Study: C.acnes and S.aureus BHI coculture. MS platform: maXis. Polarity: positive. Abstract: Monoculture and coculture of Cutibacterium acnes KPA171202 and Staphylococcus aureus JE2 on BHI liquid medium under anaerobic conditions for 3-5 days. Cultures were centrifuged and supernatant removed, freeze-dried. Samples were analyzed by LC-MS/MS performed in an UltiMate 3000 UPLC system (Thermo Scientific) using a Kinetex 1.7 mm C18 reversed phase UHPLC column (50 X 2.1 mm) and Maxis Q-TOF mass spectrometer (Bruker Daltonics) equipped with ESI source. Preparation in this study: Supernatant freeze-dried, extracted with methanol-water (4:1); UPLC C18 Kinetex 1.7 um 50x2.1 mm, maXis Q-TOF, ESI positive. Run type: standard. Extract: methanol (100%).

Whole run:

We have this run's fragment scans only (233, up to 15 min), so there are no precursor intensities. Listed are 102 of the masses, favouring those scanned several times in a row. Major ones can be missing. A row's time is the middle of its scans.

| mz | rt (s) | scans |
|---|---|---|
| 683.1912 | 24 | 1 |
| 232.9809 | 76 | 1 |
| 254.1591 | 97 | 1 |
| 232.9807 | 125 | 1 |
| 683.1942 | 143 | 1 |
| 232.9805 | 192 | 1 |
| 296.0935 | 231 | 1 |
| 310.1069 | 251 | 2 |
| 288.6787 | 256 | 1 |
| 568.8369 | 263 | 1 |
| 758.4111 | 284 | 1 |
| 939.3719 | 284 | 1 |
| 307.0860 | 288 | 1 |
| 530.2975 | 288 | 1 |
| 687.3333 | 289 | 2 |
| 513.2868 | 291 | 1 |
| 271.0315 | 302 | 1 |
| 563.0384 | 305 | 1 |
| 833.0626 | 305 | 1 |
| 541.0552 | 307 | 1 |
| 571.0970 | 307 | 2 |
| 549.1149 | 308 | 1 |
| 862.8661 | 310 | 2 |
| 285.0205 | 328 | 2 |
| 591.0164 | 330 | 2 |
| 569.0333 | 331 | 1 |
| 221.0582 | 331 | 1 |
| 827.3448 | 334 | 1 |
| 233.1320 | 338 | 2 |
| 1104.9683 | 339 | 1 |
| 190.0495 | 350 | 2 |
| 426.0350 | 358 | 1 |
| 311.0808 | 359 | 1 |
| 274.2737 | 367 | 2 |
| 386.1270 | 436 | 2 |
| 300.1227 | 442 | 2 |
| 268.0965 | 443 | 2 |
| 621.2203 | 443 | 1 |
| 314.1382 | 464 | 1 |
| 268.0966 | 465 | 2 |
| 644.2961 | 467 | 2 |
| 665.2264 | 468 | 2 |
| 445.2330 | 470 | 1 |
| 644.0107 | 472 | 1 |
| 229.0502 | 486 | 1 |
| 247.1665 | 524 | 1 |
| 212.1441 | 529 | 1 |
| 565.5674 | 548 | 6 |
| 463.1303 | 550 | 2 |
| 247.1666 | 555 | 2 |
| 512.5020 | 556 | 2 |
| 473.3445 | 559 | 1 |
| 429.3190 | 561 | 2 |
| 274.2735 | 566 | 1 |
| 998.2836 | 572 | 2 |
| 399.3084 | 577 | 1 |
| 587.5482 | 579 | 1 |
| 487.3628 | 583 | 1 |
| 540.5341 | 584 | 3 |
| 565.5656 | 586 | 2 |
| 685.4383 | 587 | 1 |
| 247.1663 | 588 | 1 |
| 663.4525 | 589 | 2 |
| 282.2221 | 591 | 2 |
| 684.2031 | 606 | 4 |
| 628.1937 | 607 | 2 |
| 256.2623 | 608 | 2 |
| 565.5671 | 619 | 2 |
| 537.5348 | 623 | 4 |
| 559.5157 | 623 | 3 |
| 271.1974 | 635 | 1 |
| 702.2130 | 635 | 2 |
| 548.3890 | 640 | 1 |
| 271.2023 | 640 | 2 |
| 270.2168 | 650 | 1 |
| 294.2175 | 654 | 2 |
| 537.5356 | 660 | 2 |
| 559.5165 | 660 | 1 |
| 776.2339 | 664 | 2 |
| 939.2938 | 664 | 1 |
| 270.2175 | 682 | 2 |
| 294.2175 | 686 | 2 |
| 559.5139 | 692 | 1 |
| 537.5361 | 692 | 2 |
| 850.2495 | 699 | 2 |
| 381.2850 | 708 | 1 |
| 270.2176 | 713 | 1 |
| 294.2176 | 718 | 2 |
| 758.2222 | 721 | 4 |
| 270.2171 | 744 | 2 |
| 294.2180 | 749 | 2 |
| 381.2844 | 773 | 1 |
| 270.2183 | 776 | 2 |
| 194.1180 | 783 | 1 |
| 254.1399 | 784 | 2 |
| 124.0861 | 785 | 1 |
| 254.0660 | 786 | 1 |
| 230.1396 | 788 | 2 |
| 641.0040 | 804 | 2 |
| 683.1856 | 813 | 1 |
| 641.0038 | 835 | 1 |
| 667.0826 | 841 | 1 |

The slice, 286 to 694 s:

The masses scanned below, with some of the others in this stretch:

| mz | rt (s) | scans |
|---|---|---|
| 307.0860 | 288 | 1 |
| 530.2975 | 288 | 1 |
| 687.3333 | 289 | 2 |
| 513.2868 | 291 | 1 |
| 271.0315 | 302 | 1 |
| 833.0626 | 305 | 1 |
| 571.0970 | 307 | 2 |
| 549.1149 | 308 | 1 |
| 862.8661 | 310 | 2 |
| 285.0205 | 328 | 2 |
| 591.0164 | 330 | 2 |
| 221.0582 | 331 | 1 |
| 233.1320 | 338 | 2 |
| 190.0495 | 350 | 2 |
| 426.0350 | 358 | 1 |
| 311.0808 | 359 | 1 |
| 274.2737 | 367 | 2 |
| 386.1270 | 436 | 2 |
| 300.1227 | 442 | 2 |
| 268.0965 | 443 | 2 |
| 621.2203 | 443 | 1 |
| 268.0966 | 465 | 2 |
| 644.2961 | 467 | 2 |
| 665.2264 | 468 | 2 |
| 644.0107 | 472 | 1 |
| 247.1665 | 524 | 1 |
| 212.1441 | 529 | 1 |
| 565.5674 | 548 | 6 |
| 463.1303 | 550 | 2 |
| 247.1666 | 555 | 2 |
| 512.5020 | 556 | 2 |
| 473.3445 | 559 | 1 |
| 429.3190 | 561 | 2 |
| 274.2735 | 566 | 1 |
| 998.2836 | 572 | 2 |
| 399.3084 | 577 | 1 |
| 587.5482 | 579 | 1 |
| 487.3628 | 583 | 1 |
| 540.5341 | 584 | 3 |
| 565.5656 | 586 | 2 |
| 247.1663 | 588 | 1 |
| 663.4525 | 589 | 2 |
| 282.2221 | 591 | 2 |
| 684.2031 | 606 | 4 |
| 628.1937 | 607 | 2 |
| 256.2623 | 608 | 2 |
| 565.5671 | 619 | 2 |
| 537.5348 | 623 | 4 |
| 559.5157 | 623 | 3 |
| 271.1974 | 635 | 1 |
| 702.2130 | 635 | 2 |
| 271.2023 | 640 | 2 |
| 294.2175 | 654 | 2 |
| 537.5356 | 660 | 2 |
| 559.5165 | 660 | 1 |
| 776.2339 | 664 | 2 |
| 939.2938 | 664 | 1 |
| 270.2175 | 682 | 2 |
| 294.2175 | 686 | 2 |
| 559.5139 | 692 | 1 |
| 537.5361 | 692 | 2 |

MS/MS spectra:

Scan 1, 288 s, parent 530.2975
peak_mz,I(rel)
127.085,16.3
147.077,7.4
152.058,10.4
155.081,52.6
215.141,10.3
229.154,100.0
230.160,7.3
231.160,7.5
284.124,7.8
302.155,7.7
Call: Ion C27H40N5O6+, likely [M+H]+ of C27H39N5O6; structure open. A better scan would help confirm this. Confidence 0.71.
Peaks: 127.085: C6H11N2O+; 155.081: C7H11N2O2+; 215.141: C15H19O+; 229.154: C11H21N2O3+
Candidates for C27H39N5O6 [M+H]+, with the chance of each: CCC(C)C(NC(=O)C1CCCN1C(=O)C(Cc1ccccc1)NC(=O)C1CCCN1C(=O)CN)C(=O)O (31%); CC(C)CC(NC(=O)C1CCCN1C(=O)C(Cc1ccccc1)NC(=O)C1CCCN1C(=O)CN)C(=O)O (13%); something else (56%)

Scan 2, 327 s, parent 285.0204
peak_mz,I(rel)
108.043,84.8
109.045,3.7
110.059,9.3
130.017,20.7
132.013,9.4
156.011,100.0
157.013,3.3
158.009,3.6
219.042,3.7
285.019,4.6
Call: Likely Sulfachloropyridazine, Nc1ccc(S(=O)(=O)Nc2ccc(Cl)nn2)cc1 (C10H9ClN4O2S, [M+H]+). Confidence 0.88.
Peaks: 108.043: C6H6NO+; 110.059: C6H8NO+; 130.017: C4H5ClN3+; 156.011: C6H6NO2S+; 285.019: C10H10ClN4O2S+ precursor
Candidates for C10H9ClN4O2S [M+H]+, with the chance of each: Sulfachloropyridazine, Nc1ccc(S(=O)(=O)Nc2ccc(Cl)nn2)cc1 (88%); Sulfaclozine, Nc1ccc(S(=O)(=O)Nc2cncc(Cl)n2)cc1 (4%); something else (8%)

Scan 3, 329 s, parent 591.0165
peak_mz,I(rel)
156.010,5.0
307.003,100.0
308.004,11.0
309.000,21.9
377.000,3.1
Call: Elutes with scan 2, and together they fit one molecule, C10H9ClN4O2S, as [M+H]+ there and [2M+Na]+ here. That would make the ion C20H18Cl2N8NaO4S2+.

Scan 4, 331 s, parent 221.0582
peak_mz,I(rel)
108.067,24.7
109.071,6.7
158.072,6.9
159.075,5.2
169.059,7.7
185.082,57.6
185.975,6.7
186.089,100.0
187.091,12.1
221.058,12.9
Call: Best ion formula, uncertain: C10H10ClN4+. This spectrum alone may not be enough to confirm it. Confidence 0.83.
Peaks: 185.082: C10H9N4+; 186.089: C10H10N4+•; 221.058: C10H10ClN4+ precursor

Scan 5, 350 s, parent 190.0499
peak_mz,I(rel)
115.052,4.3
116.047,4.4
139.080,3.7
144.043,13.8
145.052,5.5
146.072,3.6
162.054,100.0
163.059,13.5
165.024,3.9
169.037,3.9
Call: Best ion formula, uncertain: C10H8NO3+. This spectrum alone may not be enough to confirm it. Confidence 0.76.
Peaks: 144.043: C9H6NO+; 162.054: C9H8NO2+
Candidates for C10H7NO3 [M+H]+, with the chance of each: Kynurenic acid, O=C(O)c1cc(=O)c2ccccc2[nH]1 (20%); 8-hydroxy-2-quinolinecarboxylic acid, O=C(O)c1ccc2cccc(O)c2n1 (5%); something else (75%)

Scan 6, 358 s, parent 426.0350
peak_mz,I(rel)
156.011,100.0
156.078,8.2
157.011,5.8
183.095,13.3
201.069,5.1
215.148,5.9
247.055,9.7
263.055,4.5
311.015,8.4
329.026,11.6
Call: Ion C15H16N5O4S3+, likely [M+H]+ of C15H15N5O4S3; structure open. Confidence 0.81.
Peaks: 156.011: C6H6NO2S+; 311.015: C12H11N2O4S2+; 329.026: C15H11N3O2S2+•
Candidates for C15H15N5O4S3 [M+H]+, with the chance of each: Cc1nnc(NS(=O)(=O)c2ccc(NS(=O)(=O)c3ccc(N)cc3)cc2)s1 (in silico) (23%); something else (77%)

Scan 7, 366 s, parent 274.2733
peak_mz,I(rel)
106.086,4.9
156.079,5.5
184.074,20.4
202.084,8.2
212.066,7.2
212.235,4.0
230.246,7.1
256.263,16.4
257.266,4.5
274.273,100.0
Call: Mass differences fit H2O to 256.263. Small ions: 106.086 C4H12NO2+. No confident formula. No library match.

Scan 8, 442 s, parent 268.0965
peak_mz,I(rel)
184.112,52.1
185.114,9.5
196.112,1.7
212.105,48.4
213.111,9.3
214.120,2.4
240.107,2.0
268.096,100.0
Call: Ranked ion formulas (unconfirmed): C16H14NO3+ 0.94. Top candidate: [M+H]+ of C16H13NO3. Under C16H14NO3+: assigned product ions: 212.105 C14H14NO+, 184.112 C13H14N+. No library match.

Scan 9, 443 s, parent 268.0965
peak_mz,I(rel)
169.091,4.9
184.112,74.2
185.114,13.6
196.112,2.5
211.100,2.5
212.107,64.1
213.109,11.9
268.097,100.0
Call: Ranked ion formulas (unconfirmed): C16H14NO3+ 0.88. Under C16H14NO3+: fragments: 212.107 C14H14NO+, 184.112 C13H14N+. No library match.

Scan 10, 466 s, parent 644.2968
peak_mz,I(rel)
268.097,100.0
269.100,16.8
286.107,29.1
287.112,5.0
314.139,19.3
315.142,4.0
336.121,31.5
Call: Likely Coumarin 314, CCOC(=O)c1cc2cc3c4c(c2oc1=O)CCCN4CCC3 (C18H19NO4, [2M+NH4]+). Another ion of the same compound would help confirm this. Confidence 0.79.
Peaks: 268.097: C16H14NO3+; 314.139: C21H18N2O+•; 336.121: C20H18NO4+

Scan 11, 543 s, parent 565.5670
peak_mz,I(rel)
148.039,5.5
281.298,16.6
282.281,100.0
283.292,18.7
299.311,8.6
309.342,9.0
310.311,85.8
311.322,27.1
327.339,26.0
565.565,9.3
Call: The ion is C36H73N2O2+. A better scan would help confirm this.

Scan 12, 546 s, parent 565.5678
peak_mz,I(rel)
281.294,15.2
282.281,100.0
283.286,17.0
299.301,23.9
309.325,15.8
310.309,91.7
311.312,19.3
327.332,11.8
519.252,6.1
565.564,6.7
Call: The ion is C36H73N2O2+. A better scan would help confirm this.

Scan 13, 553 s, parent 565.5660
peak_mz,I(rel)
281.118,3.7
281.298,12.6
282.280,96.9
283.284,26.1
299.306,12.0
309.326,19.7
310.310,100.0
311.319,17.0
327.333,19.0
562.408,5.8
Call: The ion is C36H73N2O2+. A better scan would help confirm this.

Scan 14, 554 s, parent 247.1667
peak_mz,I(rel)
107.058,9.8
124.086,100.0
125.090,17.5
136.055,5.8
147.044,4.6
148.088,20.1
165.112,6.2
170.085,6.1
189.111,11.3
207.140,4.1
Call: Best ion formula, uncertain: C12H19N6+. A better scan would help confirm this. Confidence 0.89.
Peaks: 124.086: C6H10N3+; 165.112: C8H13N4+

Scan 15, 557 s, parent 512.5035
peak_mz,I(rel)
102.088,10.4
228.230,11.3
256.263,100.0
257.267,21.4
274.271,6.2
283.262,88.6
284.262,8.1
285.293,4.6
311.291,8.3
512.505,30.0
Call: The ion is C32H66NO3+. A better scan would help confirm this. Confidence 0.97.
Peaks: 228.230: C14H30NO+; 256.263: C16H34NO+; 283.262: C18H35O2+; 512.505: C32H66NO3+ precursor

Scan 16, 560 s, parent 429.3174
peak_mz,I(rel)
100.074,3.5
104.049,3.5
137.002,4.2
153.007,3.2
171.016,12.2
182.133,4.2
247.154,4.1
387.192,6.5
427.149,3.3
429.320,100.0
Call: Small ions: 104.049 C7H6N+. No confident formula. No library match.

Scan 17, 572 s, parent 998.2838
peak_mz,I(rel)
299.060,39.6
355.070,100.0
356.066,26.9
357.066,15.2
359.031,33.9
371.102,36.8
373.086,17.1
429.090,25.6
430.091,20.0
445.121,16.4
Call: Reads as siloxane background ion. Confidence 0.95.

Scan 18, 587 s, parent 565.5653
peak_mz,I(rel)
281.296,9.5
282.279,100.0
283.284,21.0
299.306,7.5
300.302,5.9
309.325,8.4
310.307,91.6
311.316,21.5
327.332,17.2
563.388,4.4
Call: The ion is C36H73N2O2+. A better scan would help confirm this.

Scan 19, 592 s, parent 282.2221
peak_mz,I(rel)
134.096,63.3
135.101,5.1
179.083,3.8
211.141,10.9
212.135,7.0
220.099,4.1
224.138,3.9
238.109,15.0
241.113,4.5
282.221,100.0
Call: [M+H]+ of C20H27N; a weak lead is DBDPA, CC(C)(C)c1ccc(Nc2ccc(C(C)(C)C)cc2)cc1 or something close to it. Confidence 0.63.
Peaks: 134.096: C9H12N+; 282.221: C20H28N+ precursor
Candidates for C20H27N [M+H]+, with the chance of each: DBDPA, CC(C)(C)c1ccc(Nc2ccc(C(C)(C)C)cc2)cc1 (44%); N-phenyl-4-(2,4,4-trimethylpentan-2-yl)aniline, CC(C)(C)CC(C)(C)c1ccc(Nc2ccccc2)cc1 (13%); something else (43%)

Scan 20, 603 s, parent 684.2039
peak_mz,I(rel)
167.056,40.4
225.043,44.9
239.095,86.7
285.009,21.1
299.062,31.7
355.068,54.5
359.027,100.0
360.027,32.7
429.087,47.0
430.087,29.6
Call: Reads as siloxane background ion. Confidence 0.95.

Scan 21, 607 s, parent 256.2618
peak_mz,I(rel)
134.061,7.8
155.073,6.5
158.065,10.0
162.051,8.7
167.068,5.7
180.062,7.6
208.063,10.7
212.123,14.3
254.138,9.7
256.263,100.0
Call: Best ion formula, uncertain: C16H34NO+. A better scan would help confirm this.

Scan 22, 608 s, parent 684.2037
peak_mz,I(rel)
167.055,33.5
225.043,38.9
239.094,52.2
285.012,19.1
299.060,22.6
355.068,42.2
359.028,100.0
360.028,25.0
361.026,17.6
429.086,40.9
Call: Reads as siloxane background ion. Confidence 0.95.

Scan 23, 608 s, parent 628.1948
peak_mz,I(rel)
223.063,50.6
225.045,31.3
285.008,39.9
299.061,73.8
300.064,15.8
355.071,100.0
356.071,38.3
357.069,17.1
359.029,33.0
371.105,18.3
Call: Reads as siloxane background ion. Confidence 0.95.

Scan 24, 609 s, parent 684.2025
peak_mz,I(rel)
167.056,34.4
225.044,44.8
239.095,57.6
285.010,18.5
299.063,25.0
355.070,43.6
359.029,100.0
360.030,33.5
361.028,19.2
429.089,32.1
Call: Reads as siloxane background ion. Confidence 0.95.

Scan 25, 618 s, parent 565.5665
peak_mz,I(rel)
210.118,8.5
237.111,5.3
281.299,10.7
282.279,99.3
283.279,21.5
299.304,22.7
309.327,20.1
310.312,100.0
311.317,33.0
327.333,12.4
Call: The ion is C36H73N2O2+. A better scan would help confirm this.

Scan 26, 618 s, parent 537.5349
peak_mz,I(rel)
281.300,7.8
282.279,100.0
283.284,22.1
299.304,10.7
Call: The ion is C34H69N2O2+. A better scan would help confirm this.

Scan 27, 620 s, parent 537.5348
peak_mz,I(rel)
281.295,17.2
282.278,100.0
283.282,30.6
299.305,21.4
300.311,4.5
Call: [M+H]+ of C34H68N2O2; a weak lead is N-[2-(hexadecanoylamino)ethyl]hexadecanamide, CCCCCCCCCCCCCCCC(=O)NCCNC(=O)CCCCCCCCCCCCCCC or something close to it. Confidence 0.68.
Peaks: 281.295: C18H37N2+; 282.278: C18H36NO+; 299.305: C18H39N2O+

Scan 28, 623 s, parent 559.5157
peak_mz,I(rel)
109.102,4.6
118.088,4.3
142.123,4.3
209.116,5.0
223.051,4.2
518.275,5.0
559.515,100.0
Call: Comes out with scan 27, and together they fit one molecule, C34H68N2O2, as [M+H]+ there and [M+Na]+ here. That would make the ion C34H68N2NaO2+.

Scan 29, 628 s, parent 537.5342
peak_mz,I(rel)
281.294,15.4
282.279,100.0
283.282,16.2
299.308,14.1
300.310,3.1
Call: [M+H]+ of C34H68N2O2; a weak lead is N-[2-(hexadecanoylamino)ethyl]hexadecanamide, CCCCCCCCCCCCCCCC(=O)NCCNC(=O)CCCCCCCCCCCCCCC or something close to it. A better scan would help confirm this. Confidence 0.62.
Peaks: 281.294: C18H37N2+; 282.279: C18H36NO+

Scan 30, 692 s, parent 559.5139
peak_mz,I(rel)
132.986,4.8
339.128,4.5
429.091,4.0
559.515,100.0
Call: Best ion formula, uncertain: C34H68N2NaO2+. Another ion of the same compound would help confirm this.

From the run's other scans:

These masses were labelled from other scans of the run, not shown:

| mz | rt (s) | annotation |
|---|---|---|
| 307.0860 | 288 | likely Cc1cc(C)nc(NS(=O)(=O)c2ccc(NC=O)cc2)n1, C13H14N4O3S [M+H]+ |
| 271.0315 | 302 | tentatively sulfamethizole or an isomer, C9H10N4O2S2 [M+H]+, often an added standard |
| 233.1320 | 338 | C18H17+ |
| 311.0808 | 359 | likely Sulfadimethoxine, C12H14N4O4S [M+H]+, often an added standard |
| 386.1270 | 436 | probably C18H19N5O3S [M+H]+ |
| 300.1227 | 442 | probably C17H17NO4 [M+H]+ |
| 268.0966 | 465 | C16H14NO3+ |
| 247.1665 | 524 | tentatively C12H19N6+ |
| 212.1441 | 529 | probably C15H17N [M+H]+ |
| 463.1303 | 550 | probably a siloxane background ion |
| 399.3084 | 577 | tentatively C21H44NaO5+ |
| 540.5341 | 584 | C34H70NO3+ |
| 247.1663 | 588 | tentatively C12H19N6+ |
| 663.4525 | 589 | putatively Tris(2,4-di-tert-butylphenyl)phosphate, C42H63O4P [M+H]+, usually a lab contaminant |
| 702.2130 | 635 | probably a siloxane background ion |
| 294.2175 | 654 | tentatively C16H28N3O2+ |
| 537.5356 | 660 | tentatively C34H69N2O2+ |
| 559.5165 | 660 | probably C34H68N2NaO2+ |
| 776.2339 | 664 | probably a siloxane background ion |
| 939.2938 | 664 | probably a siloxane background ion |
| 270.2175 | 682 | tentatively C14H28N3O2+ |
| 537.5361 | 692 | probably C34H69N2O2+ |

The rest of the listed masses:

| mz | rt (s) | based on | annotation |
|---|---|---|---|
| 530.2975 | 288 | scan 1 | probably C27H39N5O6 [M+H]+ |
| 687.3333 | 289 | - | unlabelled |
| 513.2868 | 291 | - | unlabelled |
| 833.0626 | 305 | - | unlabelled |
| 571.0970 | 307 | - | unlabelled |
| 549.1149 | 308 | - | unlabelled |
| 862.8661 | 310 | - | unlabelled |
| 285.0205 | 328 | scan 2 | likely Sulfachloropyridazine, C10H9ClN4O2S [M+H]+, often an added standard |
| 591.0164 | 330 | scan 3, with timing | probably [2M+Na]+ of the molecule that gives 285.0205 (likely Sulfachloropyridazine), often an added standard |
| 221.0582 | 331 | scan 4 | tentatively C10H10ClN4+ |
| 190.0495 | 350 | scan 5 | tentatively C10H8NO3+ |
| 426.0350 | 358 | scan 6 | probably C15H15N5O4S3 [M+H]+ |
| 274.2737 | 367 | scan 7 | unlabelled |
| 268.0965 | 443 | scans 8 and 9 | unlabelled |
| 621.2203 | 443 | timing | probably [2M+Na]+ of the molecule that gives 300.1227 (C17H17NO4) |
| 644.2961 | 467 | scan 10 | likely Coumarin 314, C18H19NO4 [2M+NH4]+, usually a lab contaminant |
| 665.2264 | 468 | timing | probably [2M+K]+ of the molecule that gives 644.2961 (likely Coumarin 314), usually a lab contaminant |
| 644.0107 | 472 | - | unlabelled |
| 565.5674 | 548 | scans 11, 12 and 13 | probably C36H73N2O2+ |
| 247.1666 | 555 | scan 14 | tentatively C12H19N6+ |
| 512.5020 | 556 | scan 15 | probably C32H66NO3+ |
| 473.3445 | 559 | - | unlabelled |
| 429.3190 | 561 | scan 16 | unlabelled |
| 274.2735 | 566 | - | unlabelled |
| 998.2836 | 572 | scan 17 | probably a siloxane background ion |
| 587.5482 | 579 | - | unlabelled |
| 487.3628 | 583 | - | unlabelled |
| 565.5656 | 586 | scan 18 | probably C36H73N2O2+ |
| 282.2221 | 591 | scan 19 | tentatively DBDPA or an isomer, C20H27N [M+H]+, usually a lab contaminant |
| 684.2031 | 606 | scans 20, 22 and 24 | probably a siloxane background ion |
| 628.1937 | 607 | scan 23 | probably a siloxane background ion |
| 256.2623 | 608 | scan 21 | tentatively C16H34NO+ |
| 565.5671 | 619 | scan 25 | probably C36H73N2O2+ |
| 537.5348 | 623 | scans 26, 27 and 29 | tentatively N-[2-(hexadecanoylamino)ethyl]hexadecanamide or an isomer, C34H68N2O2 [M+H]+, usually a lab contaminant |
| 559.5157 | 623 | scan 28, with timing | probably [M+Na]+ of the molecule that gives 537.5348 (tentatively N-[2-(hexadecanoylamino)ethyl]hexadecanamide or an isomer), usually a lab contaminant |
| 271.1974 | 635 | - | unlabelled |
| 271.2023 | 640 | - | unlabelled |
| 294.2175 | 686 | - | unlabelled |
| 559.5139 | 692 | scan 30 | tentatively C34H68N2NaO2+ |

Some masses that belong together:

- At 328 s, 2 masses probably come from one molecule, likely Sulfachloropyridazine (C10H9ClN4O2S), often an added standard: 285.0205 [M+H]+ and 591.0164 [2M+Na]+.
- At 442 s, 2 masses probably come from one molecule, C17H17NO4: 300.1227 [M+H]+ and 621.2203 [2M+Na]+.
- At 467 s, 2 masses probably come from one molecule, likely Coumarin 314 (C18H19NO4), usually a lab contaminant: 644.2961 [2M+NH4]+ and 665.2264 [2M+K]+.
- At 623 s, 2 masses probably come from one molecule, tentatively N-[2-(hexadecanoylamino)ethyl]hexadecanamide or an isomer (C34H68N2O2), usually a lab contaminant: 537.5348 [M+H]+ and 559.5157 [M+Na]+.